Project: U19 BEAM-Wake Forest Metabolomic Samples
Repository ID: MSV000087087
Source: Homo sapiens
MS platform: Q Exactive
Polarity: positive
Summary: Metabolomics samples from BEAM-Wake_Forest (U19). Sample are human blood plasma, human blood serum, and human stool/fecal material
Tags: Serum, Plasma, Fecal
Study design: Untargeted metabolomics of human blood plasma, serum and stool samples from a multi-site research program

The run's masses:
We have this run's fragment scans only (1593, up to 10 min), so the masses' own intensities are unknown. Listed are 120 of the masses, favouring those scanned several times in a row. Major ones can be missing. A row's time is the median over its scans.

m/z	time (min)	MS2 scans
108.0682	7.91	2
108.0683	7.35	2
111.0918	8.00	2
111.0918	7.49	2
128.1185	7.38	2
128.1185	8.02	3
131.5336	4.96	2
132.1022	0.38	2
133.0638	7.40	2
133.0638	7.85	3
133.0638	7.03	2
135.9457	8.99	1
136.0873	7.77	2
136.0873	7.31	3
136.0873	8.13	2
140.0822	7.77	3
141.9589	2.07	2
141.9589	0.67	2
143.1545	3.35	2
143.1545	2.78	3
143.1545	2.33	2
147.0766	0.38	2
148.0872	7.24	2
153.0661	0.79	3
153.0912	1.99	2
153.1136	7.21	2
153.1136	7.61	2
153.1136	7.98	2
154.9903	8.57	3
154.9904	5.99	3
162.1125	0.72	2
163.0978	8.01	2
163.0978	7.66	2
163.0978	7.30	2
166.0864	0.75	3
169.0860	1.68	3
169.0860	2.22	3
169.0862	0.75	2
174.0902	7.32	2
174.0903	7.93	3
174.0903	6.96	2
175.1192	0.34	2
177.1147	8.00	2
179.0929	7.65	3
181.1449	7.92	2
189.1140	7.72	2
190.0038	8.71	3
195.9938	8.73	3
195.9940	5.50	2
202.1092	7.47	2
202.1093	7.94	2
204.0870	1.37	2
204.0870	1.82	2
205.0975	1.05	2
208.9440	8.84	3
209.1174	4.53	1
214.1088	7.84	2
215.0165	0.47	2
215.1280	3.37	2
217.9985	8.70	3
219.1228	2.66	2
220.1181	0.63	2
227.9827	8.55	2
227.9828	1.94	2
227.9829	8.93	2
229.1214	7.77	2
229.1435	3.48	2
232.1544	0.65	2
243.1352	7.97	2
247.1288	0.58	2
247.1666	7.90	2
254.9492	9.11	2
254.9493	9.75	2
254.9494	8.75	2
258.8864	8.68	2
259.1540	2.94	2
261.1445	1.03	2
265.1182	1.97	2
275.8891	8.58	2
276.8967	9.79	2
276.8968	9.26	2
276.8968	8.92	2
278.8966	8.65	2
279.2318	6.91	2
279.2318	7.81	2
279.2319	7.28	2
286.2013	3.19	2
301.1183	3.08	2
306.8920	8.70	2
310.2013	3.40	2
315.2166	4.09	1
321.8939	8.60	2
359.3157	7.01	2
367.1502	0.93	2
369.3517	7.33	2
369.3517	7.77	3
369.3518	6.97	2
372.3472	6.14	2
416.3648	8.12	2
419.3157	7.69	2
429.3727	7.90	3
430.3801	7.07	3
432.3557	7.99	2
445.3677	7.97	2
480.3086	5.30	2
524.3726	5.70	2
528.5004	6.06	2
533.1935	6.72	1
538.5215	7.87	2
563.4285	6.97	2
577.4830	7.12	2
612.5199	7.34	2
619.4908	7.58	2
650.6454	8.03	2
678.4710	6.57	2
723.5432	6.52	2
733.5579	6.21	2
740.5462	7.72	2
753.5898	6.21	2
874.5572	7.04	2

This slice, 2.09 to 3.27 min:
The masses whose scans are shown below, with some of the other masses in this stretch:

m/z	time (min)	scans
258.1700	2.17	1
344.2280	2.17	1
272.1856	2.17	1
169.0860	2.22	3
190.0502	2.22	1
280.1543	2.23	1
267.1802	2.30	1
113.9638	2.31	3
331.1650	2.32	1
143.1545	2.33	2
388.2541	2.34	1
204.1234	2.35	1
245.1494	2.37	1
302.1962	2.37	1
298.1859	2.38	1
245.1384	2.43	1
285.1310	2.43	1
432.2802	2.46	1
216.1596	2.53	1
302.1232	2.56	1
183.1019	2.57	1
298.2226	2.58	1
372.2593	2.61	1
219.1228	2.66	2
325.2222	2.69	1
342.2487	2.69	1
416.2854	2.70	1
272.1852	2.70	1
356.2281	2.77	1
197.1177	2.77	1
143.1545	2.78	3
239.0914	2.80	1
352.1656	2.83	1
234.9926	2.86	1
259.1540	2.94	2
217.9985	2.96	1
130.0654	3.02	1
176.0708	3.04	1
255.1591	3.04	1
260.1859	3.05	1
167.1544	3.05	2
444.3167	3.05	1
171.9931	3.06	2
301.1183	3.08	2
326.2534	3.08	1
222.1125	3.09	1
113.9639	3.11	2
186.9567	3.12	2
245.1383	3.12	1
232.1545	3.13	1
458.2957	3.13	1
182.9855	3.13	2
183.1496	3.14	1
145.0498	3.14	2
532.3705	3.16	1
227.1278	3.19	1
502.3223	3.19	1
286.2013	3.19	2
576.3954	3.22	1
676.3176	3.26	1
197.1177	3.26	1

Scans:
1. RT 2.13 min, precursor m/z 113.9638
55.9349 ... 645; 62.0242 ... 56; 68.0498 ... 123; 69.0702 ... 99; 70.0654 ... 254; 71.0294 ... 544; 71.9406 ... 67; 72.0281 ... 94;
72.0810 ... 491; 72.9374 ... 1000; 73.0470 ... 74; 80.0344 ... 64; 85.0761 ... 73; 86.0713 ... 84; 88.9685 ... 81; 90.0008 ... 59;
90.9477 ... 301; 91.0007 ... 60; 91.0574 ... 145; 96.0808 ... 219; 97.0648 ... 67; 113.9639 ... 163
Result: Probably not a sample metabolite as such: iron adduct ion, FeC2H4NO+.

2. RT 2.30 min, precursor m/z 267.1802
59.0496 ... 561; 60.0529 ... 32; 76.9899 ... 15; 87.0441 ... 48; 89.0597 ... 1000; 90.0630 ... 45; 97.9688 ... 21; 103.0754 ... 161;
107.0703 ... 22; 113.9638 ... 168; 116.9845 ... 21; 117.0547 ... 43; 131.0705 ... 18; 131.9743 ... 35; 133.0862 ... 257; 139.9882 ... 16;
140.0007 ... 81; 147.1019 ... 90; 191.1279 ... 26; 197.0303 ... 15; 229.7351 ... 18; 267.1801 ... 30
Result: Ion C12H27O6+, likely [M+H]+ of C12H26O6; structure open. Likely class: Organooxygen compounds.
Chance of each structure for C12H26O6 [M+H]+:
0.08 CC(O)COCCOCCOCCOCC(C)O
0.05 CC(CO)OCCOCCOCCOC(C)CO
0.05 OCCCOCCOCCOCCOCCCO
0.04 CC(CO)OCC(C)OCCOCCOCCO (in silico)
0.03 CC(O)COC(C)COCCOCCOCCO (in silico)
0.75 none of these
Peaks:
59.0496 C3H7O+
87.0441 C4H7O2+
89.0597 C4H9O2+
103.0754 C5H11O2+
117.0547 C5H9O3+
133.0862 C6H13O3+
147.1019 C7H15O3+
267.1801 C12H27O6+ precursor

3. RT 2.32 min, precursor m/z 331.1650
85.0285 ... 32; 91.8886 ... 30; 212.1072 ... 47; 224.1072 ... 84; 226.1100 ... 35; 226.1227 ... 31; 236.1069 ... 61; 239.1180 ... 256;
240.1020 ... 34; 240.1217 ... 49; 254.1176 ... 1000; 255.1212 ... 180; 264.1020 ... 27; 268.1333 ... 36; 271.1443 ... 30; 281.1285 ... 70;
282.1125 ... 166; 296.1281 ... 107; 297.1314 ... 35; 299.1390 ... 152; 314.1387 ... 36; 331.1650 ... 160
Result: Ion C18H23N2O4+, likely [M+H]+ of C18H22N2O4; structure open.
Peaks:
212.1072 C14H14NO+
224.1072 C15H14NO+
236.1069 C16H14NO+
239.1180 C15H15N2O+ (C3H8O3 lost)
254.1176 C16H16NO2+ (C2H7NO2 lost)
281.1285 C17H17N2O2+
282.1125 C17H16NO3+
296.1281 C18H18NO3+ (H2O + NH3 lost)
299.1390 C17H19N2O3+ (CH4O lost)
331.1650 C18H23N2O4+ precursor

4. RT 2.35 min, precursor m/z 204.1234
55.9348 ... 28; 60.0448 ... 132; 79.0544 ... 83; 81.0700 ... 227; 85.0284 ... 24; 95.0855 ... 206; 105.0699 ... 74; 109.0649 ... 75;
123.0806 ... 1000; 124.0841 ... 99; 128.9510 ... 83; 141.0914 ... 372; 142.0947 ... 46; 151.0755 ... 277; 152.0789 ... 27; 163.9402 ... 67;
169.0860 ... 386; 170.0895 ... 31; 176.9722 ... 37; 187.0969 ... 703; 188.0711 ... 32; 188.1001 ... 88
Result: Ion C9H18NO4+, likely [M+NH4]+ of C9H14O4; structure open.
Peaks:
79.0544 C6H7+
81.0700 C6H9+
95.0855 C7H11+
105.0699 C8H9+
109.0649 C7H9O+
123.0806 C8H11O+
141.0914 C8H13O2+ (CH5NO2 lost)
151.0755 C9H11O2+ (2 H2O + NH3 lost)
169.0860 C9H13O3+ (H2O + NH3 lost)
187.0969 C9H15O4+ (NH3 lost)

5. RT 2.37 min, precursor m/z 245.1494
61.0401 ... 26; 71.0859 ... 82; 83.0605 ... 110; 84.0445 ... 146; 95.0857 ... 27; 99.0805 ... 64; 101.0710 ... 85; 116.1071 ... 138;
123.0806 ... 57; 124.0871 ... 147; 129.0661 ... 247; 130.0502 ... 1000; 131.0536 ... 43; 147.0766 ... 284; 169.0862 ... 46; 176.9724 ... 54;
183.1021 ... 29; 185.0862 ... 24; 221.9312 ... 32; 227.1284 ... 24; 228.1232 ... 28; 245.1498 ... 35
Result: [M+H]+ of C11H20N2O4; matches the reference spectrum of CCCCCC(=O)NC(CCC(N)=O)C(=O)O.
Peaks:
71.0859 C5H11+ from *CCCCC
83.0605 C4H7N2+
84.0445 C4H6NO+
99.0805 C6H11O+ from *C(=O)CCCCC
101.0710 C4H9N2O+
116.1071 C6H14NO+ from *NC(=O)CCCCC
129.0661 C5H9N2O2+
130.0502 C5H8NO3+ from *C(CCC(N)=O)C(=O)O
147.0766 C5H11N2O3+ from *NC(CCC(N)=O)C(=O)O
228.1232 C11H18NO4+ (NH3 lost)
245.1498 C11H21N2O4+ precursor

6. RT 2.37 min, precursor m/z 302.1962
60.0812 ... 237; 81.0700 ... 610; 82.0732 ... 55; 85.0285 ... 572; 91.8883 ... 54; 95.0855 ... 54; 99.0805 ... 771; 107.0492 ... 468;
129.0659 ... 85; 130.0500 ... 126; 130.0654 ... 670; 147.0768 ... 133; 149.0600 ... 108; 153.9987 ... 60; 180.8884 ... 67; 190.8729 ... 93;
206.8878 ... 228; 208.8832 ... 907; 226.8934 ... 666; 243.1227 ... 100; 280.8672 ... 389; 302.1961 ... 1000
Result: Level 3: CAR 8:1;O | C15H27NO5 | [M+H]+.
Peaks:
60.0812 C3H10N+
81.0700 C6H9+
85.0285 C4H5O2+
95.0855 C7H11+
99.0805 C6H11O+
107.0492 C7H7O+
130.0500 C5H8NO3+
130.0654 C9H8N+
149.0600 C9H9O2+
243.1227 C12H19O5+ (C3H9N lost)
302.1961 C15H28NO5+ precursor

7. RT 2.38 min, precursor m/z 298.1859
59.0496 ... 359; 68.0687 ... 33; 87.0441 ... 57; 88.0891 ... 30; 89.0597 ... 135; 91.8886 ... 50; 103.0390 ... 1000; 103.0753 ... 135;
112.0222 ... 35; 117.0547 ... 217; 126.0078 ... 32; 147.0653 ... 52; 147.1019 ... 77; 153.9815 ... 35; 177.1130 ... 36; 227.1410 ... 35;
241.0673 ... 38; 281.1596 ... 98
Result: Ion C12H28NO7+, likely [M+NH4]+ of C12H24O7; structure open.
Chance of each structure for C12H24O7 [M+NH4]+:
0.25 COCCOCCOCCOCCOCC(=O)OC
0.07 COCCOCCOCCOCC(=O)OCCOC (in silico)
0.68 none of these
Peaks:
59.0496 C3H7O+
87.0441 C4H7O2+
89.0597 C4H9O2+
103.0390 C4H7O3+
103.0753 C5H11O2+
117.0547 C5H9O3+
147.0653 C6H11O4+
147.1019 C7H15O3+
281.1596 C12H25O7+ (NH3 lost)

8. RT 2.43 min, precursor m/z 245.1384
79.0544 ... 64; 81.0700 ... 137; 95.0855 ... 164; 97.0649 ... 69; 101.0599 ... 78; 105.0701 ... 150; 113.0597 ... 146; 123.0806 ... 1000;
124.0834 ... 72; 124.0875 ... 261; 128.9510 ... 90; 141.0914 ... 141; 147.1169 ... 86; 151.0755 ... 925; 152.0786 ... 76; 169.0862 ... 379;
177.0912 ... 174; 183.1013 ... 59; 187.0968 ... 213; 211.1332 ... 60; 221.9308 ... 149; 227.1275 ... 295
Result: Composition C12H21O5+; not identified further.
Peaks:
79.0544 C6H7+
81.0700 C6H9+
95.0855 C7H11+
97.0649 C6H9O+
101.0599 C5H9O2+
105.0701 C8H9+
113.0597 C6H9O2+
123.0806 C8H11O+
141.0914 C8H13O2+
147.1169 C11H15+
151.0755 C9H11O2+
169.0862 C9H13O3+ (C3H8O2 lost)
177.0912 C11H13O2+
183.1013 C10H15O3+ (C2H6O2 lost)
187.0968 C9H15O4+ (C3H6O lost)
227.1275 C12H19O4+ (H2O lost)

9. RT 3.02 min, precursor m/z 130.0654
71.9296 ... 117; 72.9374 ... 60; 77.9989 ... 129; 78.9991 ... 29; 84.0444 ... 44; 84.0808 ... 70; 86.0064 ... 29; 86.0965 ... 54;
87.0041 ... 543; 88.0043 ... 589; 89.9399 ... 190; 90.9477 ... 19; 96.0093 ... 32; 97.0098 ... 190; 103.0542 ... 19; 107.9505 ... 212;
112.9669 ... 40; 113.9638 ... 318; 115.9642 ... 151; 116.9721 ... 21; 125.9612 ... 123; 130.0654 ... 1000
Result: Composition C9H8N+; not identified further. May be an in-source fragment. Much of the strong signal is not assigned to this ion.

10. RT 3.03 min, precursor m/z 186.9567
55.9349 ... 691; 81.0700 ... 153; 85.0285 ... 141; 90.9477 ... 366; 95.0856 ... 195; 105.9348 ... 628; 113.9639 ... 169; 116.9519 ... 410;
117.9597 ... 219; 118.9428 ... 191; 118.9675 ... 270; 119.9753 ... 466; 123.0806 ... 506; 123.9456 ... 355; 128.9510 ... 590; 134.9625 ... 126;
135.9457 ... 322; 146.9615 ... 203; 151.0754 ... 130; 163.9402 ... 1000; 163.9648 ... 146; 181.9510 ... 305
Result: Likely inorganic or metal-containing ion.

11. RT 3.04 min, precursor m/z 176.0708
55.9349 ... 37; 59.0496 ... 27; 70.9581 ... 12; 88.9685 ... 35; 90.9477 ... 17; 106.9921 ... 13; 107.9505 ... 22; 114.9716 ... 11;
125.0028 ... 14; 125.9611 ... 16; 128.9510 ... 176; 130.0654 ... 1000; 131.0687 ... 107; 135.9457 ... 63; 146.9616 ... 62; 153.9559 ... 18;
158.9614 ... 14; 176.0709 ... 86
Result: Likely Indole-3-acetic acid, O=C(O)Cc1c[nH]c2ccccc12 (C10H9NO2, [M+H]+). Likely class: Indoles and derivatives.
Chance of each structure for C10H9NO2 [M+H]+:
0.79 Indole-3-acetic acid, O=C(O)Cc1c[nH]c2ccccc12
0.21 none of these
Peaks:
130.0654 C9H8N+ indolylmethyl (quinolinium)
176.0709 C10H10NO2+ precursor

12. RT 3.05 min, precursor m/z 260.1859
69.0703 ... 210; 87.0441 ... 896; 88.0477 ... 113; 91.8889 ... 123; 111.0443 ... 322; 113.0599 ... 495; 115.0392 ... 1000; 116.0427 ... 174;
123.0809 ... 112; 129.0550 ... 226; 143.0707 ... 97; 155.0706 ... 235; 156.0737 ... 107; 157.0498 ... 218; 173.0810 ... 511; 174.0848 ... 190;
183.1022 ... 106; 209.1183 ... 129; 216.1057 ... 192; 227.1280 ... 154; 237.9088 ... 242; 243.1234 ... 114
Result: Ion C13H26NO4+, likely [M+NH4]+ of C13H22O4; structure open.
Peaks:
69.0703 C5H9+
87.0441 C4H7O2+
111.0443 C6H7O2+
113.0599 C6H9O2+
115.0392 C5H7O3+
123.0809 C8H11O+
129.0550 C6H9O3+
143.0707 C7H11O3+
173.0810 C8H13O4+ (C5H13N lost)
183.1022 C10H15O3+

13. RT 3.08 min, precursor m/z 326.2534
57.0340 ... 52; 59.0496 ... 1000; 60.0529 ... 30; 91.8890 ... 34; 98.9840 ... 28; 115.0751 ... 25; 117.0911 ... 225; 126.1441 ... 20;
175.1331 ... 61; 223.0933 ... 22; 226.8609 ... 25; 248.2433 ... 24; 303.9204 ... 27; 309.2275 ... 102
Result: Likely PPG (5), CC(O)COC(C)COC(C)COC(C)COC(C)CO (C15H32O6, [M+NH4]+). Likely class: Organooxygen compounds.
Chance of each structure for C15H32O6 [M+NH4]+:
0.70 PPG (5), CC(O)COC(C)COC(C)COC(C)COC(C)CO
0.09 OCCCOCCCOCCCOCCCOCCCO
0.03 CC(O)COCC(C)OC(C)COCC(C)OC(C)CO
0.18 none of these
Peaks:
57.0340 C3H5O+
59.0496 C3H7O+
117.0911 C6H13O2+
175.1331 C9H19O3+
309.2275 C15H33O6+ (NH3 lost)

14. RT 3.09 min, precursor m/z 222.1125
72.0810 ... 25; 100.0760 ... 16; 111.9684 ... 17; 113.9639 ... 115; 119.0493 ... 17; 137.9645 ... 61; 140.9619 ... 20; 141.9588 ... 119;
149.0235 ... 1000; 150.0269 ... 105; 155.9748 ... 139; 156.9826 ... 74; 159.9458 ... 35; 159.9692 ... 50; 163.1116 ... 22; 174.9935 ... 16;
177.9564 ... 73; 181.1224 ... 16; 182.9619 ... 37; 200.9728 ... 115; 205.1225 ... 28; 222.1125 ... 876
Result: Composition C12H16NO3+; not identified further. A better scan would help confirm this.
Peaks:
149.0235 C8H5O3+ (C4H11N lost)
222.1125 C12H16NO3+ precursor

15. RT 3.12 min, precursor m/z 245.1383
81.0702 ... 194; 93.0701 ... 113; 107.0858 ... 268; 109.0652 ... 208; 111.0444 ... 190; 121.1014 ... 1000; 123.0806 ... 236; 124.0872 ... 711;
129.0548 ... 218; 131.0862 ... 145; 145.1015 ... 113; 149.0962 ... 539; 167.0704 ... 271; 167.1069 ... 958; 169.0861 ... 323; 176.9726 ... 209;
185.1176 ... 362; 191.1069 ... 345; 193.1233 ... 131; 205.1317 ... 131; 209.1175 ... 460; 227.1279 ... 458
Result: Ion C12H21O5+, likely [M+H]+ of C12H20O5; structure open.
Chance of each structure for C12H20O5 [M+H]+:
0.11 6-[5-(carboxymethyl)oxolan-2-yl]hexanoic acid, O=C(O)CCCCCC1CCC(CC(=O)O)O1
0.89 none of these
Peaks:
81.0702 C6H9+
93.0701 C7H9+
107.0858 C8H11+
109.0652 C7H9O+
111.0444 C6H7O2+
121.1014 C9H13+
123.0806 C8H11O+
129.0548 C6H9O3+
131.0862 C10H11+
145.1015 C11H13+
149.0962 C10H13O+
167.0704 C9H11O3+
167.1069 C10H15O2+ (C2H6O3 lost)
169.0861 C9H13O3+ (C3H8O2 lost)
185.1176 C10H17O3+ (C2H4O2 lost)
191.1069 C12H15O2+ (3 H2O lost)
209.1175 C12H17O3+ (2 H2O lost)
227.1279 C12H19O4+ (H2O lost)

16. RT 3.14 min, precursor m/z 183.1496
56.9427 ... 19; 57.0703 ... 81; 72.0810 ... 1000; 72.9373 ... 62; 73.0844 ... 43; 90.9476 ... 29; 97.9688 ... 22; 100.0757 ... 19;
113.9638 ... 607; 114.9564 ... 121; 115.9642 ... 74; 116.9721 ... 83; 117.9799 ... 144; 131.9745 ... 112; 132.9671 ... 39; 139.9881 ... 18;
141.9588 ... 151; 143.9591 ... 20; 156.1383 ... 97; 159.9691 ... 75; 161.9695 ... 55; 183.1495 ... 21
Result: Ion C10H19N2O+, likely [M+H]+ of C10H18N2O; structure open. Much of the strong signal is not assigned to this ion.

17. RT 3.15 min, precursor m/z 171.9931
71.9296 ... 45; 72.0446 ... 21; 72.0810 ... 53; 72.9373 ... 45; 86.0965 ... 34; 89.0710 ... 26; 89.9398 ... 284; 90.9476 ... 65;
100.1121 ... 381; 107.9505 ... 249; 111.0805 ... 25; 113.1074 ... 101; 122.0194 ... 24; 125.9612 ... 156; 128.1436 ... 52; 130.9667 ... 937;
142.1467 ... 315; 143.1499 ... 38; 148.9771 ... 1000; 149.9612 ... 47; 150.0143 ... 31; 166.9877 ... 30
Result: Likely inorganic or metal-containing ion.

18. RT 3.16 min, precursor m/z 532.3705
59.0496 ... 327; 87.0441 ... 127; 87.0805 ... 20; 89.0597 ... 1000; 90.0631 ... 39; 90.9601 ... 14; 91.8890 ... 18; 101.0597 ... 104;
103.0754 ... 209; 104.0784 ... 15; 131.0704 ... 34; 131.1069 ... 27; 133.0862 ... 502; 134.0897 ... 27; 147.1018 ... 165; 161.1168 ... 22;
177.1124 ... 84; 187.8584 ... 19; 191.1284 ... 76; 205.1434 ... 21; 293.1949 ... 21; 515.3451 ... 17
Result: Ion C24H54NO11+, likely [M+NH4]+ of C24H50O11; structure open. Likely class: Organooxygen compounds.
Chance of each structure for C24H50O11 [M+NH4]+:
0.17 COCCOCCOCCOCCOCCOCCOCCOCCOCCOCCOC(C)C
0.83 none of these
Peaks:
59.0496 C3H7O+
87.0441 C4H7O2+
89.0597 C4H9O2+
101.0597 C5H9O2+
103.0754 C5H11O2+
133.0862 C6H13O3+
147.1018 C7H15O3+
177.1124 C8H17O4+
191.1284 C9H19O4+

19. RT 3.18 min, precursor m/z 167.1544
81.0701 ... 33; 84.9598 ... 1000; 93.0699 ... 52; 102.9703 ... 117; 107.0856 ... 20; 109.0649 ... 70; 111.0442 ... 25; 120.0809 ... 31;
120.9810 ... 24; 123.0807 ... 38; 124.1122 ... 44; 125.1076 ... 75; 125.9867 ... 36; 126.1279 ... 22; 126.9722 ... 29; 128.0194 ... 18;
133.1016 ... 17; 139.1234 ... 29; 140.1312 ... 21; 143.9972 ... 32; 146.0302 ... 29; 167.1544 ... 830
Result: Ion formula probably C10H19N2+. This spectrum alone may not be enough to confirm it. Much of the strong signal is not assigned to this ion.

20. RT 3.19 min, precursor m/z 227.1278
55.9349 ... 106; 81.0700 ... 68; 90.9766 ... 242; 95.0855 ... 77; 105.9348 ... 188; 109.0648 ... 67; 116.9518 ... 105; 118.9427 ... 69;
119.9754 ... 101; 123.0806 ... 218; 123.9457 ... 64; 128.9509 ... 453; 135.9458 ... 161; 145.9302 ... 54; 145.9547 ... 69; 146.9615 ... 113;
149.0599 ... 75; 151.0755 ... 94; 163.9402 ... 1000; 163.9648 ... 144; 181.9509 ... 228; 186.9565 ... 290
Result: Composition C12H19O4+; not identified further. A better scan would help confirm this. Much of the strong signal is not assigned to this ion.

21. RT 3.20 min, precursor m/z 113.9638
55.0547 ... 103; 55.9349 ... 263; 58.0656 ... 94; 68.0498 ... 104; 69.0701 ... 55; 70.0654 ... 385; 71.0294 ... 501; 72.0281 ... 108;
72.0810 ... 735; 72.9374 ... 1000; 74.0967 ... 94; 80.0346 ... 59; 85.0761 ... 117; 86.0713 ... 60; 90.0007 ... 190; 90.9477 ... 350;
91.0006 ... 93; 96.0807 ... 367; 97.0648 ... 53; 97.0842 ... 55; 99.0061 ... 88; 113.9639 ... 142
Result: Probably not a sample metabolite as such: iron adduct ion, FeC2H4NO+. A better scan would help confirm this.

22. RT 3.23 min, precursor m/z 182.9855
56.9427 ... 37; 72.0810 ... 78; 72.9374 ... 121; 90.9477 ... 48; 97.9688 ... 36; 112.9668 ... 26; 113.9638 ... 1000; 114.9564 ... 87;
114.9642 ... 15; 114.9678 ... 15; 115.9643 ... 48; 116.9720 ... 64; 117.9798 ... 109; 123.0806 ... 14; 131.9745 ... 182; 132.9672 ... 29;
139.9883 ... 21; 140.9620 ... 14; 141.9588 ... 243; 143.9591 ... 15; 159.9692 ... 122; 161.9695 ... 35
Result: Likely inorganic or metal-containing ion.

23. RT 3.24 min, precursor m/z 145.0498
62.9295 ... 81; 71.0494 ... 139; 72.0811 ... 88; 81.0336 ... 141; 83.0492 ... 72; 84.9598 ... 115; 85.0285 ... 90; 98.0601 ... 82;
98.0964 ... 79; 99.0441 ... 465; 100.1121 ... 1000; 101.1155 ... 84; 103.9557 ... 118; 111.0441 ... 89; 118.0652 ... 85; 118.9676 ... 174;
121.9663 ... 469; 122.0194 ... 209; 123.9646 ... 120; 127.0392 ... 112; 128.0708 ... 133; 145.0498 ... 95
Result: Composition C6H9O4+; not identified further. Much of the strong signal is not assigned to this ion.

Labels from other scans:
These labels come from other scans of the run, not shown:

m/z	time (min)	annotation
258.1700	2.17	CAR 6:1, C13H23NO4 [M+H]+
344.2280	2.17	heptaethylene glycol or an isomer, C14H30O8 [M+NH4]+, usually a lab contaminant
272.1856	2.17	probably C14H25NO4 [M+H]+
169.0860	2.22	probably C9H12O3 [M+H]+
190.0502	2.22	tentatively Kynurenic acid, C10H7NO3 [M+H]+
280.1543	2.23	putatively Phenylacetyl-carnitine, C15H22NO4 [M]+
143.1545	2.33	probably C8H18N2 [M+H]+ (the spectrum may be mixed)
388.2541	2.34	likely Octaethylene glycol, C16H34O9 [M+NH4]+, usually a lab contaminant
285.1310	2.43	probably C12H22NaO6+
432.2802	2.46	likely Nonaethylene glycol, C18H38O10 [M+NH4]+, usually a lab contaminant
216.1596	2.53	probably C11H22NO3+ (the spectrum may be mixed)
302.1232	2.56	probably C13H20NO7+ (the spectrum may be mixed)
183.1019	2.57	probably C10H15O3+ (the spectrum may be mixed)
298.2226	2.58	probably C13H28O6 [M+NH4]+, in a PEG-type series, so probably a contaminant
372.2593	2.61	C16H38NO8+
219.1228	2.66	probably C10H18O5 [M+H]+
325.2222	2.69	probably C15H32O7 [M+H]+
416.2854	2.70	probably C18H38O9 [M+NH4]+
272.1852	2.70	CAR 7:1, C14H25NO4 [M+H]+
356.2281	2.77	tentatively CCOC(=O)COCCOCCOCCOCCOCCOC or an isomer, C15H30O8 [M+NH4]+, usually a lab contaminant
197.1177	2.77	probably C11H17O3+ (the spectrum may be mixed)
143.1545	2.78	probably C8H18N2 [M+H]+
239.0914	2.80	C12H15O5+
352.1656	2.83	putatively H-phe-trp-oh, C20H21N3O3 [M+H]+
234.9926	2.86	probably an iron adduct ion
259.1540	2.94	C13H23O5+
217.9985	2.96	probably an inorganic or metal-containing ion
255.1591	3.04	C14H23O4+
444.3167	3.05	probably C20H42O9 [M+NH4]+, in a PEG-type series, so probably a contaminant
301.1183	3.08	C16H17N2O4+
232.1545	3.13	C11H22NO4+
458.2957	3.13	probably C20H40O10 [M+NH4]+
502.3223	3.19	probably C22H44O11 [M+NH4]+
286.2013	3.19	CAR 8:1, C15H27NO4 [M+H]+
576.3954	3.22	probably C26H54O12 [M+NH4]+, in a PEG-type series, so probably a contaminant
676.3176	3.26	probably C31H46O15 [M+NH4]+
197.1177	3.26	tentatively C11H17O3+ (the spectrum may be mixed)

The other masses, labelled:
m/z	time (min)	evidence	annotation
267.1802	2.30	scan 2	probably C12H26O6 [M+H]+
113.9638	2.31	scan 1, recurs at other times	probably an iron adduct ion (perhaps background, or a peak's tail)
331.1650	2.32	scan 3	probably C18H22N2O4 [M+H]+
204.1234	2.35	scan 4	probably C9H14O4 [M+NH4]+
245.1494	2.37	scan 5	putatively CCCCCC(=O)NC(CCC(N)=O)C(=O)O, C11H20N2O4 [M+H]+
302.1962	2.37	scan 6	CAR 8:1;O, C15H27NO5 [M+H]+
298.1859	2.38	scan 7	probably C12H24O7 [M+NH4]+
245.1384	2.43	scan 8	C12H21O5+
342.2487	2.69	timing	probably [M+NH4]+ of the molecule that gives 325.2222 (C15H32O7)
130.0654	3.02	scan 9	probably C9H8N+ (the spectrum may be mixed)
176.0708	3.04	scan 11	likely Indole-3-acetic acid, C10H9NO2 [M+H]+
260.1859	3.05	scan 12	probably C13H22O4 [M+NH4]+
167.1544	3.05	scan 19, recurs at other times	tentatively C10H19N2+ (the spectrum may be mixed) (perhaps background, or a peak's tail)
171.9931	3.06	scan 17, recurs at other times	probably an inorganic or metal-containing ion (perhaps background, or a peak's tail)
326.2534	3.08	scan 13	likely PPG (5), C15H32O6 [M+NH4]+, usually a lab contaminant
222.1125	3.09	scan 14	probably C12H16NO3+
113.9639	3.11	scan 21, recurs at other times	probably an iron adduct ion (perhaps background, or a peak's tail)
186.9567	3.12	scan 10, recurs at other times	probably an inorganic or metal-containing ion (perhaps background, or a peak's tail)
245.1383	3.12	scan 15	probably C12H20O5 [M+H]+
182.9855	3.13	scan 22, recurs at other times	probably an inorganic or metal-containing ion (perhaps background, or a peak's tail)
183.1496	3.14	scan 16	probably C10H18N2O [M+H]+ (the spectrum may be mixed)
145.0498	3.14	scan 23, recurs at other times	probably C6H9O4+ (the spectrum may be mixed) (perhaps background, or a peak's tail)
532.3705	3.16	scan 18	probably C24H50O11 [M+NH4]+, in a PEG-type series, so probably a contaminant
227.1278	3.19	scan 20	probably C12H19O4+ (the spectrum may be mixed)

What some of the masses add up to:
- At 2.69 min, 2 masses probably come from one molecule, C15H32O7: 325.2222 [M+H]+ and 342.2487 [M+NH4]+.